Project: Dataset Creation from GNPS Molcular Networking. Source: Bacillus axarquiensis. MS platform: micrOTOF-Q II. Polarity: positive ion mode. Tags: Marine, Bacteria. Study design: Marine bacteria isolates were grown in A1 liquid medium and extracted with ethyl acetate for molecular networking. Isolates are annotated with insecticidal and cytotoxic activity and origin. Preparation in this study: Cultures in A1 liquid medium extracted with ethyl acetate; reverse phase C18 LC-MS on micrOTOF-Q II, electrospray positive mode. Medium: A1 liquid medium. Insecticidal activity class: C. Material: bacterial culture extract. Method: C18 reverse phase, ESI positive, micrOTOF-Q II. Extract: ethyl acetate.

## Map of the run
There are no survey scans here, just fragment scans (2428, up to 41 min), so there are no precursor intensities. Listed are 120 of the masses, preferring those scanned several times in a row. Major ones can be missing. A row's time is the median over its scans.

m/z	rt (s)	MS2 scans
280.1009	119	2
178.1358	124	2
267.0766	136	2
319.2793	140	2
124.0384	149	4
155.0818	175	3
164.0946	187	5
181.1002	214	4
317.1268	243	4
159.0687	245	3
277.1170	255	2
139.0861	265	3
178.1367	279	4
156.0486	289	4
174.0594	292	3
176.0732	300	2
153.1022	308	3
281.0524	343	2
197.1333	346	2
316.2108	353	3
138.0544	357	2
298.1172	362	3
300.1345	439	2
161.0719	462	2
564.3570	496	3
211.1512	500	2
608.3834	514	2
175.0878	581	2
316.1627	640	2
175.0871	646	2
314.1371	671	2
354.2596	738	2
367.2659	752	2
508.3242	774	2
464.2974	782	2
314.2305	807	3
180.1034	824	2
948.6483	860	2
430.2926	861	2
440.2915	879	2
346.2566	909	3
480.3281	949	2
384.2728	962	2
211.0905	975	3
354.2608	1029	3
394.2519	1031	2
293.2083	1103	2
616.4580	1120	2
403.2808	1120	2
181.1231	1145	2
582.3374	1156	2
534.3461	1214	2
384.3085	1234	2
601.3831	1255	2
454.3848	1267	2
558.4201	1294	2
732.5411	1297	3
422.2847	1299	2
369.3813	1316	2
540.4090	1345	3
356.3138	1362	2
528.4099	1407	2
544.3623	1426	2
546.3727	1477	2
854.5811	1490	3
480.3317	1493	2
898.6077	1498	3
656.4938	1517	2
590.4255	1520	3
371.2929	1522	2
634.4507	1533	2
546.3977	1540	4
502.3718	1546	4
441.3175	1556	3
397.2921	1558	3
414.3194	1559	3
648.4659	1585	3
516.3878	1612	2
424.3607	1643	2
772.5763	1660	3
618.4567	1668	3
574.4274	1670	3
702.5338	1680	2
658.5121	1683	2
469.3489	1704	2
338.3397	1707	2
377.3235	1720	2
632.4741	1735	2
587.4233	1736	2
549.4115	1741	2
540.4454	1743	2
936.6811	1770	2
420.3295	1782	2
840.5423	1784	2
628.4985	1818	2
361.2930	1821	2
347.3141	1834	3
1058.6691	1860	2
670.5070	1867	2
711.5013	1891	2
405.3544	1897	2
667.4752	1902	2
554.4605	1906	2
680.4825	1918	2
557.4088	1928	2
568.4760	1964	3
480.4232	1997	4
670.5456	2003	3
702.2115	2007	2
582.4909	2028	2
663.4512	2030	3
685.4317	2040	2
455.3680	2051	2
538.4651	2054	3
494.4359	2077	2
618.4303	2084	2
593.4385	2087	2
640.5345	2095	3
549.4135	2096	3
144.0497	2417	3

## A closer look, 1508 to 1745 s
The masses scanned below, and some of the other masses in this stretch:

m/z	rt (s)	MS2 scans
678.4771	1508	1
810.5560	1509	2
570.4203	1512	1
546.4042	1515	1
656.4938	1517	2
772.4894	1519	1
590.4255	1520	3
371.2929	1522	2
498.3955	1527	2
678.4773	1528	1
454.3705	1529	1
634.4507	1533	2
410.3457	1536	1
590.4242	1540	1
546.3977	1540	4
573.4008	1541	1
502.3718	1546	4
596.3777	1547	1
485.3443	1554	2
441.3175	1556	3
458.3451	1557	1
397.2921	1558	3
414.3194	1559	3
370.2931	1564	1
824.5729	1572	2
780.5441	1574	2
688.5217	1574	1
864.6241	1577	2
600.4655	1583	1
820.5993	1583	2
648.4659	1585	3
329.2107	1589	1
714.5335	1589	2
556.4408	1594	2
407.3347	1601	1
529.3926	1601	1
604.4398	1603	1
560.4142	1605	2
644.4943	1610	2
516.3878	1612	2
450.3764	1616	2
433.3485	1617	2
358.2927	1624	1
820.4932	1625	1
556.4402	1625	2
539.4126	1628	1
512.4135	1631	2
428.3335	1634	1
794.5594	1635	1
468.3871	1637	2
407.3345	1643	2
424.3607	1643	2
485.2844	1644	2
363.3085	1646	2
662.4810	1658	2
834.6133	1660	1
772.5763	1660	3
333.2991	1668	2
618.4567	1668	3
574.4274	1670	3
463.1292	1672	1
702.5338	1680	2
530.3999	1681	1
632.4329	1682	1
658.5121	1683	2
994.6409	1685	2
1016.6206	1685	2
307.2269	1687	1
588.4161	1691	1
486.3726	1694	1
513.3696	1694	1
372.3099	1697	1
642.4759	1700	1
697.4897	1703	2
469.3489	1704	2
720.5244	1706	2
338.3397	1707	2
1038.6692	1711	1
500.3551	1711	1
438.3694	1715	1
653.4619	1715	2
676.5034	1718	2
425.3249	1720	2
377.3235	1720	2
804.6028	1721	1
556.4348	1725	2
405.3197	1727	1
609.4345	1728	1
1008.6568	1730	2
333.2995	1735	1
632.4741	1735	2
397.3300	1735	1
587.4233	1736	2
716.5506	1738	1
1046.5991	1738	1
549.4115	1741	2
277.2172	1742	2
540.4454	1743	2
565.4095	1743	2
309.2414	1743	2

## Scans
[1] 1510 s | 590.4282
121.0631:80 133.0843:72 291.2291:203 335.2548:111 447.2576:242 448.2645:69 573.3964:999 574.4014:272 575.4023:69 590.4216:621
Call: Ion formula probably C31H60NO9+. Estimated probability 0.57.
Peak assignments:
121.0631: C8H9O+
291.2291: C19H31O2+
447.2576: C22H39O9+ loss of C9H21N
573.3964: C31H57O9+ loss of NH3
590.4216: C31H60NO9+ precursor
Candidates for C31H56O9 [M+NH4]+, with the chance of each:
CCCCCCCCCc1ccc(OCCOCCOCCOCCOCCOCCOCCOCCO)cc1: 13%
CCCCCCC(C)(C)c1ccc(OCCOCCOCCOCCOCCOCCOCCOCCO)cc1: 7%
other: 80%

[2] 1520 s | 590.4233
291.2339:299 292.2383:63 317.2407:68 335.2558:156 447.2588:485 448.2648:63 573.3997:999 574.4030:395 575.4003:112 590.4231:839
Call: Ion formula probably C31H60NO9+. Estimated probability 0.57.
Peak assignments:
447.2588: C22H39O9+ loss of C9H21N
573.3997: C31H57O9+ loss of NH3
590.4231: C31H60NO9+ precursor
Candidates for C31H56O9 [M+NH4]+, with the chance of each:
CCCCCCCCCc1ccc(OCCOCCOCCOCCOCCOCCOCCOCCO)cc1: 13%
CCCCCCC(C)(C)c1ccc(OCCOCCOCCOCCOCCOCCOCCOCCO)cc1: 7%
other: 80%

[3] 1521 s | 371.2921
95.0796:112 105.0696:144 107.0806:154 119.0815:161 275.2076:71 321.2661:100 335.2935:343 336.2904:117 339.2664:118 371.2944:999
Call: Ion formula probably C25H39O2+.

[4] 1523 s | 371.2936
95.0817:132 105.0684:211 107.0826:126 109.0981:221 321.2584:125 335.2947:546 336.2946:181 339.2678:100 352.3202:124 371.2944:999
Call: Ion formula probably C25H39O2+.

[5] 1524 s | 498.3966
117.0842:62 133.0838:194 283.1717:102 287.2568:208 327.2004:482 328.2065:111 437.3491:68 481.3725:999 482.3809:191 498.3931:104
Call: Likely formula C25H52O8 ([M+NH4]+, ion C25H56NO8+). Estimated probability 0.73.
Peak assignments:
133.0838: C6H13O3+
283.1717: C12H27O7+
327.2004: C14H31O8+ loss of C11H25N
437.3491: C23H49O7+ loss of C2H7NO
481.3725: C25H53O8+ loss of NH3
498.3931: C25H56NO8+ precursor
Candidates for C25H52O8 [M+NH4]+, with the chance of each:
CCCCCCCCCCCOCCOCCOCCOCCOCCOCCOCCO: 49%
other: 51%

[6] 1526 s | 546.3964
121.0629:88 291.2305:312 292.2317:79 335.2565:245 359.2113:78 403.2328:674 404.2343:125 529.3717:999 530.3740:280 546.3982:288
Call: Likely formula C29H52O8 ([M+NH4]+, ion C29H56NO8+). Estimated probability 0.88.
Peak assignments:
121.0629: C8H9O+
291.2305: C19H31O2+
403.2328: C20H35O8+ loss of C9H21N
529.3717: C29H53O8+ loss of NH3
546.3982: C29H56NO8+ precursor
Candidates for C29H52O8 [M+NH4]+, with the chance of each:
CCCCCCC(C)(C)c1ccc(OCCOCCOCCOCCOCCOCCOCCO)cc1: 8%
CCCCCCCCCc1ccc(OCCOCCOCCOCCOCCOCCOCCO)cc1: 5%
other: 87%

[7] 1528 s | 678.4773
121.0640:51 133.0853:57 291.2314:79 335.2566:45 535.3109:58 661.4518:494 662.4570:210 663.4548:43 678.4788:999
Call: Likely formula C35H64O11 ([M+NH4]+, ion C35H68NO11+). Estimated probability 0.93.
Peak assignments:
121.0640: C8H9O+
133.0853: C6H13O3+
291.2314: C19H31O2+
335.2566: C21H35O3+
535.3109: C26H47O11+ loss of C9H21N
661.4518: C35H65O11+ loss of NH3
678.4788: C35H68NO11+ precursor
Candidates for C35H64O11 [M+NH4]+, with the chance of each:
CCCCCCCCCc1ccc(OCCOCCOCCOCCOCCOCCOCCOCCOCCOCCO)cc1: 49%
CC(C)CCCCCCc1ccc(OCCOCCOCCOCCOCCOCCOCCOCCOCCOCCO)cc1: 4%
CCCCCCCCCc1ccccc1OCCOCCOCCOCCOCCOCCOCCOCCOCCOCCO: 4%
CC(C)C(C)CC(C)(C)c1ccc(OCCOCCOCCOCCOCCOCCOCCOCCOCCOCCO)cc1: 4%
CCCCCCC(C)(C)c1ccc(OCCOCCOCCOCCOCCOCCOCCOCCOCCOCCO)cc1: 4%
other: 35%

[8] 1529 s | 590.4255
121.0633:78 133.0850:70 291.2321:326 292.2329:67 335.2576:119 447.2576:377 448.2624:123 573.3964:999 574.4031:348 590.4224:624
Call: Ion formula probably C31H60NO9+. Estimated probability 0.57.
Peak assignments:
121.0633: C8H9O+
291.2321: C19H31O2+
447.2576: C22H39O9+ loss of C9H21N
573.3964: C31H57O9+ loss of NH3
590.4224: C31H60NO9+ precursor
Candidates for C31H56O9 [M+NH4]+, with the chance of each:
CCCCCCCCCc1ccc(OCCOCCOCCOCCOCCOCCOCCOCCO)cc1: 13%
CCCCCCC(C)(C)c1ccc(OCCOCCOCCOCCOCCOCCOCCOCCO)cc1: 7%
other: 80%

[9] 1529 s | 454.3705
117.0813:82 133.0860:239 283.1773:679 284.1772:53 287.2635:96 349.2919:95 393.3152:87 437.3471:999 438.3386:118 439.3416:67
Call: Likely formula C23H48O7 ([M+NH4]+, ion C23H52NO7+). Estimated probability 0.90. Class: Organooxygen compounds. A better scan would help confirm this.
Peak assignments:
133.0860: C6H13O3+
349.2919: C19H41O5+ loss of C4H11NO2
393.3152: C21H45O6+ loss of C2H7NO
437.3471: C23H49O7+ loss of NH3
438.3386: C22H48NO7+ loss of CH4
Candidates for C23H48O7 [M+NH4]+, with the chance of each:
CCCCCCCCCCCOCCOCCOCCOCCOCCOCCO: 40%
other: 60%

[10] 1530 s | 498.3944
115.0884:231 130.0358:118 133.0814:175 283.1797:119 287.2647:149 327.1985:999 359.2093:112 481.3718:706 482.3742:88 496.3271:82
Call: Ion formula probably C25H56NO8+. A better scan would help confirm this. Estimated probability 0.70.
Peak assignments:
327.1985: C14H31O8+ loss of C11H25N
481.3718: C25H53O8+ loss of NH3
Candidates for C25H52O8 [M+NH4]+, with the chance of each:
CCCCCCCCCCCOCCOCCOCCOCCOCCOCCOCCO: 31%
other: 69%

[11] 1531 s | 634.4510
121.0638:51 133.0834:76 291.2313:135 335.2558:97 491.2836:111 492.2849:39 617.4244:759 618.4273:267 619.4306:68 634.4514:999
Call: [M+NH4]+ of C33H60O10; best candidate, uncertain: Nonoxynol-9, CCCCCCCCCc1ccc(OCCOCCOCCOCCOCCOCCOCCOCCOCCO)cc1. Estimated probability 0.53.
Peak assignments:
121.0638: C8H9O+
133.0834: C6H13O3+
291.2313: C19H31O2+
335.2558: C21H35O3+
491.2836: C24H43O10+ loss of C9H21N
617.4244: C33H61O10+ loss of NH3
634.4514: C33H64NO10+ precursor
Candidates for C33H60O10 [M+NH4]+, with the chance of each:
Nonoxynol-9, CCCCCCCCCc1ccc(OCCOCCOCCOCCOCCOCCOCCOCCOCCO)cc1: 53%
CCC(C)CCC(CC)c1ccc(OCCOCCOCCOCCOCCOCCOCCOCCOCCO)cc1: 8%
CCC(C)CC(C)(CC)c1ccc(OCCOCCOCCOCCOCCOCCOCCOCCOCCO)cc1: 7%
CCCCCCC(C)(C)c1ccc(OCCOCCOCCOCCOCCOCCOCCOCCOCCO)cc1: 3%
other: 29%

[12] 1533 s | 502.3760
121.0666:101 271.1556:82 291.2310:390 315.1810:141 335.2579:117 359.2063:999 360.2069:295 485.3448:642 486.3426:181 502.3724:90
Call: Likely formula C27H48O7 ([M+NH4]+, ion C27H52NO7+). Estimated probability 0.93.
Peak assignments:
315.1810: C16H27O6+ loss of C11H25NO
359.2063: C18H31O7+ loss of C9H21N
485.3448: C27H49O7+ loss of NH3
486.3426: C26H48NO7+ loss of CH4
502.3724: C27H52NO7+ precursor
Candidates for C27H48O7 [M+NH4]+, with the chance of each:
CCCCCCC(C)(C)c1ccc(OCCOCCOCCOCCOCCOCCO)cc1: 16%
CCCCCCCCCc1ccc(OCCOCCOCCOCCOCCOCCO)cc1: 4%
other: 80%

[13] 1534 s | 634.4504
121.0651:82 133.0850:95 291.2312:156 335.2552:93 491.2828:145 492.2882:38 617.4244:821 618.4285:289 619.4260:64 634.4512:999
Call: [M+NH4]+ of C33H60O10; best candidate, uncertain: Nonoxynol-9, CCCCCCCCCc1ccc(OCCOCCOCCOCCOCCOCCOCCOCCOCCO)cc1. Estimated probability 0.53.
Peak assignments:
121.0651: C8H9O+
133.0850: C6H13O3+
291.2312: C19H31O2+
335.2552: C21H35O3+
491.2828: C24H43O10+ loss of C9H21N
617.4244: C33H61O10+ loss of NH3
634.4512: C33H64NO10+ precursor
Candidates for C33H60O10 [M+NH4]+, with the chance of each:
Nonoxynol-9, CCCCCCCCCc1ccc(OCCOCCOCCOCCOCCOCCOCCOCCOCCO)cc1: 53%
CCC(C)CCC(CC)c1ccc(OCCOCCOCCOCCOCCOCCOCCOCCOCCO)cc1: 8%
CCC(C)CC(C)(CC)c1ccc(OCCOCCOCCOCCOCCOCCOCCOCCOCCO)cc1: 7%
CCCCCCC(C)(C)c1ccc(OCCOCCOCCOCCOCCOCCOCCOCCOCCO)cc1: 3%
other: 29%

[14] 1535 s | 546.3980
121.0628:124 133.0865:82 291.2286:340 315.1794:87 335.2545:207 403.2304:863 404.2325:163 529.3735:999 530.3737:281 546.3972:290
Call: Likely formula C29H52O8 ([M+NH4]+, ion C29H56NO8+). Estimated probability 0.89. Class: Benzene and substituted derivatives.
Peak assignments:
121.0628: C8H9O+
291.2286: C19H31O2+
315.1794: C16H27O6+
403.2304: C20H35O8+ loss of C9H21N
529.3735: C29H53O8+ loss of NH3
546.3972: C29H56NO8+ precursor
Candidates for C29H52O8 [M+NH4]+, with the chance of each:
CCCCCCC(C)(C)c1ccc(OCCOCCOCCOCCOCCOCCOCCO)cc1: 8%
CCCCCCCCCc1ccc(OCCOCCOCCOCCOCCOCCOCCO)cc1: 5%
other: 87%

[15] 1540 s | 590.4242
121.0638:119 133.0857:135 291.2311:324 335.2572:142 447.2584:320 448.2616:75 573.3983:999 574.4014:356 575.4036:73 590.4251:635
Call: Ion formula probably C31H60NO9+. Estimated probability 0.57.
Peak assignments:
121.0638: C8H9O+
291.2311: C19H31O2+
447.2584: C22H39O9+ loss of C9H21N
573.3983: C31H57O9+ loss of NH3
590.4251: C31H60NO9+ precursor
Candidates for C31H56O9 [M+NH4]+, with the chance of each:
CCCCCCCCCc1ccc(OCCOCCOCCOCCOCCOCCOCCOCCO)cc1: 13%
CCCCCCC(C)(C)c1ccc(OCCOCCOCCOCCOCCOCCOCCOCCO)cc1: 7%
other: 80%

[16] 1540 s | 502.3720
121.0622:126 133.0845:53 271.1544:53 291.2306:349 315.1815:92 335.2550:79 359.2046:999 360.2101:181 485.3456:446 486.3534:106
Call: Likely formula C27H48O7 ([M+NH4]+, ion C27H52NO7+). Estimated probability 0.95.
Peak assignments:
271.1544: C14H23O5+
315.1815: C16H27O6+ loss of C11H25NO
359.2046: C18H31O7+ loss of C9H21N
485.3456: C27H49O7+ loss of NH3
Candidates for C27H48O7 [M+NH4]+, with the chance of each:
CCCCCCC(C)(C)c1ccc(OCCOCCOCCOCCOCCOCCO)cc1: 16%
CCCCCCCCCc1ccc(OCCOCCOCCOCCOCCOCCO)cc1: 4%
other: 80%

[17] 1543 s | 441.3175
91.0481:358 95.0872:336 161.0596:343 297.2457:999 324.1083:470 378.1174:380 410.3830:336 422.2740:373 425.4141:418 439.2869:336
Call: Ion formula probably C25H45O6+. This ion alone may not settle the call. Much of the strong signal is not assigned to this ion.

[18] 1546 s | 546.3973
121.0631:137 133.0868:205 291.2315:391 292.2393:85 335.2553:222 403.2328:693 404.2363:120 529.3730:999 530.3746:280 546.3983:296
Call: Likely formula C29H52O8 ([M+NH4]+, ion C29H56NO8+). Estimated probability 0.89. Class: Benzene and substituted derivatives.
Peak assignments:
121.0631: C8H9O+
291.2315: C19H31O2+
403.2328: C20H35O8+ loss of C9H21N
529.3730: C29H53O8+ loss of NH3
546.3983: C29H56NO8+ precursor
Candidates for C29H52O8 [M+NH4]+, with the chance of each:
CCCCCCC(C)(C)c1ccc(OCCOCCOCCOCCOCCOCCOCCO)cc1: 8%
CCCCCCCCCc1ccc(OCCOCCOCCOCCOCCOCCOCCO)cc1: 5%
other: 87%

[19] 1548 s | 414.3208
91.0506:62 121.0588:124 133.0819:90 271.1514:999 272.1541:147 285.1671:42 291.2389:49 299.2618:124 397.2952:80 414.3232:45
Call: Likely formula C23H40O5 ([M+NH4]+, ion C23H44NO5+). A better scan would help confirm this. Estimated probability 0.86.
Peak assignments:
271.1514: C14H23O5+ loss of C9H21N
285.1671: C15H25O5+ loss of C8H19N
397.2952: C23H41O5+ loss of NH3
414.3232: C23H44NO5+ precursor
Candidates for C23H40O5 [M+NH4]+, with the chance of each:
CCCCCCC(C)(C)c1ccc(OCCOCCOCCOCCO)cc1: 33%
other: 67%

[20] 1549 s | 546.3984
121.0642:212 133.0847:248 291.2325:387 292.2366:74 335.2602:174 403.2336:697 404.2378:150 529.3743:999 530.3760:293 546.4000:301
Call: Likely formula C29H52O8 ([M+NH4]+, ion C29H56NO8+). Estimated probability 0.89. Class: Benzene and substituted derivatives.
Peak assignments:
121.0642: C8H9O+
291.2325: C19H31O2+
403.2336: C20H35O8+ loss of C9H21N
529.3743: C29H53O8+ loss of NH3
546.4000: C29H56NO8+ precursor
Candidates for C29H52O8 [M+NH4]+, with the chance of each:
CCCCCCC(C)(C)c1ccc(OCCOCCOCCOCCOCCOCCOCCO)cc1: 8%
CCCCCCCCCc1ccc(OCCOCCOCCOCCOCCOCCOCCO)cc1: 5%
other: 87%

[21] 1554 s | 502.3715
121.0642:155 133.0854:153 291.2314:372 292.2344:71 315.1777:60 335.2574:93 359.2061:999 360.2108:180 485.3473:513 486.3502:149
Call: Likely formula C27H48O7 ([M+NH4]+, ion C27H52NO7+). Estimated probability 0.95.
Peak assignments:
121.0642: C8H9O+
315.1777: C16H27O6+ loss of C11H25NO
359.2061: C18H31O7+ loss of C9H21N
485.3473: C27H49O7+ loss of NH3
Candidates for C27H48O7 [M+NH4]+, with the chance of each:
CCCCCCC(C)(C)c1ccc(OCCOCCOCCOCCOCCOCCO)cc1: 16%
CCCCCCCCCc1ccc(OCCOCCOCCOCCOCCOCCO)cc1: 4%
other: 80%

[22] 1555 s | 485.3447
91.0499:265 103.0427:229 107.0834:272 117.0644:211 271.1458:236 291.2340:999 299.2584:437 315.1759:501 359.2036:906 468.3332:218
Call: The ion is C27H49O7+. This ion alone may not settle the call. Much of the strong signal is not assigned to this ion.

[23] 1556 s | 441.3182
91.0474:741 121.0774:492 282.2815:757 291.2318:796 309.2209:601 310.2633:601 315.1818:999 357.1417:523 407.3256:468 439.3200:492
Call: Ion formula probably C25H45O6+. This ion alone may not settle the call. Much of the strong signal is not assigned to this ion.

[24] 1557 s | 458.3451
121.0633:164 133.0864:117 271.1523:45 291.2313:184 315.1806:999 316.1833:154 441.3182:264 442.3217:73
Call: Likely formula C25H44O6 ([M+NH4]+, ion C25H48NO6+). Estimated probability 0.93.
Peak assignments:
121.0633: C8H9O+
271.1523: C14H23O5+ loss of C11H25NO
315.1806: C16H27O6+ loss of C9H21N
441.3182: C25H45O6+ loss of NH3
Candidates for C25H44O6 [M+NH4]+, with the chance of each:
CCCCCCC(C)(C)c1ccc(OCCOCCOCCOCCOCCO)cc1: 26%
CCCCCCCCCc1ccc(OCCOCCOCCOCCOCCO)cc1: 11%
CCCCCC(C)(CC)c1ccc(OCCOCCOCCOCCOCCO)cc1: 4%
other: 59%

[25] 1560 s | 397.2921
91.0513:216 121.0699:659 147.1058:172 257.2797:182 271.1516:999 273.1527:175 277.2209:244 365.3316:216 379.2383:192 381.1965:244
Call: This mass peaks at the same time as that of scan 19, and together they fit one molecule, C23H40O5, as [M+NH4]+ there and [M+H]+ here. That would make the ion C23H41O5+.

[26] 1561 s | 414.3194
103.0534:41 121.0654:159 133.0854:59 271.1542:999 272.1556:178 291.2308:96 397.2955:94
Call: [M+NH4]+ of C23H40O5; a weak lead is CCCCCCC(C)(C)c1ccc(OCCOCCOCCOCCO)cc1 or something close to it. Estimated probability 0.51.
Peak assignments:
103.0534: C8H7+
121.0654: C8H9O+
271.1542: C14H23O5+ loss of C9H21N
397.2955: C23H41O5+ loss of NH3
Candidates for C23H40O5 [M+NH4]+, with the chance of each:
CCCCCCC(C)(C)c1ccc(OCCOCCOCCOCCO)cc1: 41%
other: 59%

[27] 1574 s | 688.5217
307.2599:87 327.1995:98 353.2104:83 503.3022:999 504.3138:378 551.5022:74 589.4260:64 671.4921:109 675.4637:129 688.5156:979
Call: Losses from the precursor: NH3 to 671.4921. Formula candidates: C38H75NO7P+ 0.57. Top candidate: [M+H]+ of C38H74NO7P. Assuming C38H75NO7P+: assigned ions: 671.4921 C38H72O7P+, 589.4260 C32H62O7P+, 551.5022 C35H67O4+, 307.2599 C20H35O2+.

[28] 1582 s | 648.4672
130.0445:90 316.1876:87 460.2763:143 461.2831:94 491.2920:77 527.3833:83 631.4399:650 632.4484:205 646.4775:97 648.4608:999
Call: Likely formula C34H62O10 ([M+NH4]+, ion C34H66NO10+). A better scan would help confirm this. Estimated probability 0.76.
Peak assignments:
316.1876: C19H26NO3+
631.4399: C34H63O10+ loss of NH3
648.4608: C34H66NO10+ precursor
Candidates for C34H62O10 [M+NH4]+, with the chance of each:
CCCCCCCCCCc1ccc(OCCOCCOCCOCCOCCOCCOCCOCCOCCO)cc1 (in silico): 13%
CCC(C)(C)c1ccc(OCCOCCOCCOCCOCCOCCOCCOCCOCCO)c(C(C)(C)CC)c1: 6%
other: 81%

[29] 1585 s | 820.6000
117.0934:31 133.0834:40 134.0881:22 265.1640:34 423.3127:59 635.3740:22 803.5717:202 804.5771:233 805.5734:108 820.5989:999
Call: Losses from the precursor: NH3 to 803.5717.

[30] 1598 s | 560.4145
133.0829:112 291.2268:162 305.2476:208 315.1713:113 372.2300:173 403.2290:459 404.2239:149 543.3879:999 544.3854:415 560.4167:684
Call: The ion is C30H58NO8+. Estimated probability 0.94.
Peak assignments:
305.2476: C20H33O2+
403.2290: C20H35O8+ loss of C10H23N
404.2239: C19H34NO8+ loss of C11H24
543.3879: C30H55O8+ loss of NH3
544.3854: C29H54NO8+ loss of CH4
560.4167: C30H58NO8+ precursor

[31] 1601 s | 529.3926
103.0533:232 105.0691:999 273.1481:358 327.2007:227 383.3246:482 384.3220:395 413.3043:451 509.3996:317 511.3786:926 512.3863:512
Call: Losses from the precursor: H2O to 511.3786. Formula candidates: C27H53N4O6+ 0.33.

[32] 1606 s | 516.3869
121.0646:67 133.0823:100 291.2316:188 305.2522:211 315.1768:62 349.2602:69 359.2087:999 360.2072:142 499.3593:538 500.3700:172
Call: The ion is C28H54NO7+. Estimated probability 0.98.
Peak assignments:
121.0646: C8H9O+
315.1768: C16H27O6+
349.2602: C18H37O6+ loss of C10H17NO
359.2087: C18H31O7+ loss of C10H23N
499.3593: C28H51O7+ loss of NH3

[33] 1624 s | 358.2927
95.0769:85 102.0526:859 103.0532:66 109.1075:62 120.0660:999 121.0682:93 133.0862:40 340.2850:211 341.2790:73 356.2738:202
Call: The ion is C20H40NO4+. Estimated probability 1.00. Class: Carboxylic acids and derivatives.
Peak assignments:
120.0660: C4H10NO3+
340.2850: C20H38NO3+ loss of H2O

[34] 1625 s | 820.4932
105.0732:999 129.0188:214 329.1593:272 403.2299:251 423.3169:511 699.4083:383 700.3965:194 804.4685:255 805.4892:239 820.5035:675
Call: Not annotated.

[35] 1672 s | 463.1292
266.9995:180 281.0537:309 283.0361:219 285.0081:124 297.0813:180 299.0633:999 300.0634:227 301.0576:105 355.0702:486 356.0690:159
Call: Not annotated.

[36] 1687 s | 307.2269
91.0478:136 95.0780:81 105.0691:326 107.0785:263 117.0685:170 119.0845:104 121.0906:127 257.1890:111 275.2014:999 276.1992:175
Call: Losses from the precursor: CH4O to 275.2014. Formula candidates: C19H31O3+ 0.36.

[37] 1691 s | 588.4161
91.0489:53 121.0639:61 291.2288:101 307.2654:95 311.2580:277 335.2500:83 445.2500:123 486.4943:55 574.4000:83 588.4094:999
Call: Formula candidates: C30H58N3O8+ 0.21.

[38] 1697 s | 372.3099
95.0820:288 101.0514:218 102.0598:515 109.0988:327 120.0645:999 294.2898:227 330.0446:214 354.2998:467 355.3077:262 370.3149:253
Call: The ion is C21H42NO4+.

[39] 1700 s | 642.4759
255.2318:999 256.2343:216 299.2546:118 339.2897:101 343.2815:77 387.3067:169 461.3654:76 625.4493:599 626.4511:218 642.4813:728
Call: The ion is C32H68NO11+. Estimated probability 0.99.
Peak assignments:
255.2318: C16H31O2+
299.2546: C18H35O3+
339.2897: C21H39O3+
343.2815: C20H39O4+
625.4493: C32H65O11+ loss of NH3
642.4813: C32H68NO11+ precursor

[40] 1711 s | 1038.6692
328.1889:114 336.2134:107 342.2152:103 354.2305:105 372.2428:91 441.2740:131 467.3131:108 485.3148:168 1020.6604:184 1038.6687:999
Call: Losses from the precursor: H2O to 1020.6604.

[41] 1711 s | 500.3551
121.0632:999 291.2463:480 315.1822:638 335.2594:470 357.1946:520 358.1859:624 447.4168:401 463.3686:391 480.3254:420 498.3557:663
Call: No annotation.

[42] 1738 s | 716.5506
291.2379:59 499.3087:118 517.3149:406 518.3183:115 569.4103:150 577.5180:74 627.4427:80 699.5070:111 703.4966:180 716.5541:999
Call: Unassigned.

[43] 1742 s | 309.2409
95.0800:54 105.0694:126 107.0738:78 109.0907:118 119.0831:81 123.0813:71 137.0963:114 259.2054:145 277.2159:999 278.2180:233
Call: Likely formula C19H32O3 ([M+H]+, ion C19H33O3+). Estimated probability 0.81.
Peak assignments:
105.0694: C8H9+
123.0813: C8H11O+ loss of C11H22O2
137.0963: C9H13O+ loss of C10H20O2
259.2054: C18H27O+
277.2159: C18H29O2+ loss of CH4O

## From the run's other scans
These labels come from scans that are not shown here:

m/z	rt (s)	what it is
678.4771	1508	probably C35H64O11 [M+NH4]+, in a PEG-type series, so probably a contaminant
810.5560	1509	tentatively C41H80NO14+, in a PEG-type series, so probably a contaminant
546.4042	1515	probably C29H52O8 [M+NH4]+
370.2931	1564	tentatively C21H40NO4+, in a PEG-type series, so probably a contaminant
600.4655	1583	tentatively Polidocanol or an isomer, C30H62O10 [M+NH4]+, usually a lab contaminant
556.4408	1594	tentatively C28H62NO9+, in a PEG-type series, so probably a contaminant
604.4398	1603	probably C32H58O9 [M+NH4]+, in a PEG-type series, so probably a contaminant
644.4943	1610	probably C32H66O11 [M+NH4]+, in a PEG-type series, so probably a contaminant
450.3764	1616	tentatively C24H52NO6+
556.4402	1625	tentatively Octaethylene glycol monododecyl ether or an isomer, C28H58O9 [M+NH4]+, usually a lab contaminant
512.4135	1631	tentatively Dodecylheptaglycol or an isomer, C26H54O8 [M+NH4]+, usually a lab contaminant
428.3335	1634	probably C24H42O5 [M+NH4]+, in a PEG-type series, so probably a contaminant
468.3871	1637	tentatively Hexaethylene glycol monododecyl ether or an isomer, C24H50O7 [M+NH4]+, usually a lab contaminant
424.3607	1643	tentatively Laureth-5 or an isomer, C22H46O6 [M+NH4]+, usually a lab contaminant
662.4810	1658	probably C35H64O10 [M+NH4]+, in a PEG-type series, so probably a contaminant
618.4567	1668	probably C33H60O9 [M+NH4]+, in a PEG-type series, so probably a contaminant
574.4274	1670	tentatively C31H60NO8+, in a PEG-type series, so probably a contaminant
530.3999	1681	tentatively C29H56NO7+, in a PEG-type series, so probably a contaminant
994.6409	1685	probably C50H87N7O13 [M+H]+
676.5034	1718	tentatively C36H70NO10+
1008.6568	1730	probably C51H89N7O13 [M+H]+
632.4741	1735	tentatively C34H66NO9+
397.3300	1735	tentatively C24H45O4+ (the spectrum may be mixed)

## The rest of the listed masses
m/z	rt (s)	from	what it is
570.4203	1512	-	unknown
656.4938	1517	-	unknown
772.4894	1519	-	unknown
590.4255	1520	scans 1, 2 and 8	tentatively C31H60NO9+, in a PEG-type series, so probably a contaminant
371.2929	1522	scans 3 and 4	tentatively C25H39O2+
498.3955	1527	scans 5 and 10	probably C25H52O8 [M+NH4]+, in a PEG-type series, so probably a contaminant
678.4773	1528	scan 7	probably C35H64O11 [M+NH4]+, in a PEG-type series, so probably a contaminant
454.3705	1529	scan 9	probably C23H48O7 [M+NH4]+, in a PEG-type series, so probably a contaminant
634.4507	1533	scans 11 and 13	tentatively Nonoxynol-9, C33H60O10 [M+NH4]+, usually a lab contaminant
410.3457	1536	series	likely a PEG-type polymer or detergent, in a series 44.026 Da apart in neutral mass
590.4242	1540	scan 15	tentatively C31H60NO9+
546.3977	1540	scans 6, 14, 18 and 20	probably C29H52O8 [M+NH4]+, in a PEG-type series, so probably a contaminant
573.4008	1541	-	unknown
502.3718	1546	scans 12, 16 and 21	probably C27H48O7 [M+NH4]+, in a PEG-type series, so probably a contaminant
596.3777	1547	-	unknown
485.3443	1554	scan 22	probably C27H49O7+ (the spectrum may be mixed), in a PEG-type series, so probably a contaminant
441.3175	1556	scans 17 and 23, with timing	probably [M+H]+ of the molecule that gives 458.3451 (C25H44O6)
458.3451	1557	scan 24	probably C25H44O6 [M+NH4]+
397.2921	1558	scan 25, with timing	probably [M+H]+ of the molecule that gives 414.3194 (tentatively CCCCCCC(C)(C)c1ccc(OCCOCCOCCOCCO)cc1 or an isomer), usually a lab contaminant
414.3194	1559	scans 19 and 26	tentatively CCCCCCC(C)(C)c1ccc(OCCOCCOCCOCCO)cc1 or an isomer, C23H40O5 [M+NH4]+, usually a lab contaminant
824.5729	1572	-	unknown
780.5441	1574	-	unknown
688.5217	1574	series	likely a PEG-type polymer or detergent, in a series 44.026 Da apart in neutral mass
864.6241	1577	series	likely a PEG-type polymer or detergent, in a series 44.026 Da apart in neutral mass
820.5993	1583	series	likely a PEG-type polymer or detergent, in a series 44.026 Da apart in neutral mass
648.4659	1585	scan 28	probably C34H62O10 [M+NH4]+, in a PEG-type series, so probably a contaminant
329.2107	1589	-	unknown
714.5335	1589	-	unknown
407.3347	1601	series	likely a PEG-type polymer or detergent, in a series 44.026 Da apart in neutral mass
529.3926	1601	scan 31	unknown
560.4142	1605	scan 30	C30H58NO8+, in a PEG-type series, so probably a contaminant
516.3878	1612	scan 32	C28H54NO7+, in a PEG-type series, so probably a contaminant
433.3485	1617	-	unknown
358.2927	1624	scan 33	C20H40NO4+
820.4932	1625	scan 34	unknown
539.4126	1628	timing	probably [M+H]+ of the molecule that gives 556.4402 (tentatively Octaethylene glycol monododecyl ether or an isomer), usually a lab contaminant
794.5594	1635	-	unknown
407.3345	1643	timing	probably [M+H]+ of the molecule that gives 424.3607 (tentatively Laureth-5 or an isomer), usually a lab contaminant
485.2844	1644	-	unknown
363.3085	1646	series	likely a PEG-type polymer or detergent, in a series 44.026 Da apart in neutral mass
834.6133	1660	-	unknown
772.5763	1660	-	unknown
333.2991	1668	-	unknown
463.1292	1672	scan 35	unknown
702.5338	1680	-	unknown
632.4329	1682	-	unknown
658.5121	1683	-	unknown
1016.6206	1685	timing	probably [M+Na]+ of the molecule that gives 994.6409 (C50H87N7O13)
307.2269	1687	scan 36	unknown
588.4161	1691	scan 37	unknown
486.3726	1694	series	likely a PEG-type polymer or detergent, in a series 44.026 Da apart in neutral mass
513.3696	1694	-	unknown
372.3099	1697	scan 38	probably C21H42NO4+
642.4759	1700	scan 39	C32H68NO11+
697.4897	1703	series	likely a PEG-type polymer or detergent, in a series 44.026 Da apart in neutral mass
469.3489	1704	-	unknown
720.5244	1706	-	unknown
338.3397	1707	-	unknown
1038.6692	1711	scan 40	unknown
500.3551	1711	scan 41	unknown
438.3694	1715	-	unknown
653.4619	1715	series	likely a PEG-type polymer or detergent, in a series 44.026 Da apart in neutral mass
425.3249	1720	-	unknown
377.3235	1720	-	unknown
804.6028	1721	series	likely a PEG-type polymer or detergent, in a series 44.026 Da apart in neutral mass
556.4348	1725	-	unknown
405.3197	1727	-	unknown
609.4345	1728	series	likely a PEG-type polymer or detergent, in a series 44.026 Da apart in neutral mass
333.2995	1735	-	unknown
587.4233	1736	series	likely a PEG-type polymer or detergent, in a series 44.026 Da apart in neutral mass
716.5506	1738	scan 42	unknown
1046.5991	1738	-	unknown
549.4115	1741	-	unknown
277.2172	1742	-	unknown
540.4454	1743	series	likely a PEG-type polymer or detergent, in a series 44.026 Da apart in neutral mass
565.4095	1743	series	likely a PEG-type polymer or detergent, in a series 44.026 Da apart in neutral mass
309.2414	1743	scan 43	probably C19H32O3 [M+H]+

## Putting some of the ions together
- At 1557 s, 2 masses probably come from one molecule, C25H44O6: 458.3451 [M+NH4]+ and 441.3175 [M+H]+.
- At 1559 s, 2 masses probably come from one molecule, tentatively CCCCCCC(C)(C)c1ccc(OCCOCCOCCOCCO)cc1 or an isomer (C23H40O5), usually a lab contaminant: 414.3194 [M+NH4]+ and 397.2921 [M+H]+.
- At 1625 s, 2 masses probably come from one molecule, tentatively Octaethylene glycol monododecyl ether or an isomer (C28H58O9), usually a lab contaminant: 556.4402 [M+NH4]+ and 539.4126 [M+H]+.
- At 1643 s, 2 masses probably come from one molecule, tentatively Laureth-5 or an isomer (C22H46O6), usually a lab contaminant: 424.3607 [M+NH4]+ and 407.3345 [M+H]+.
- At 1685 s, 2 masses probably come from one molecule, C50H87N7O13: 994.6409 [M+H]+ and 1016.6206 [M+Na]+.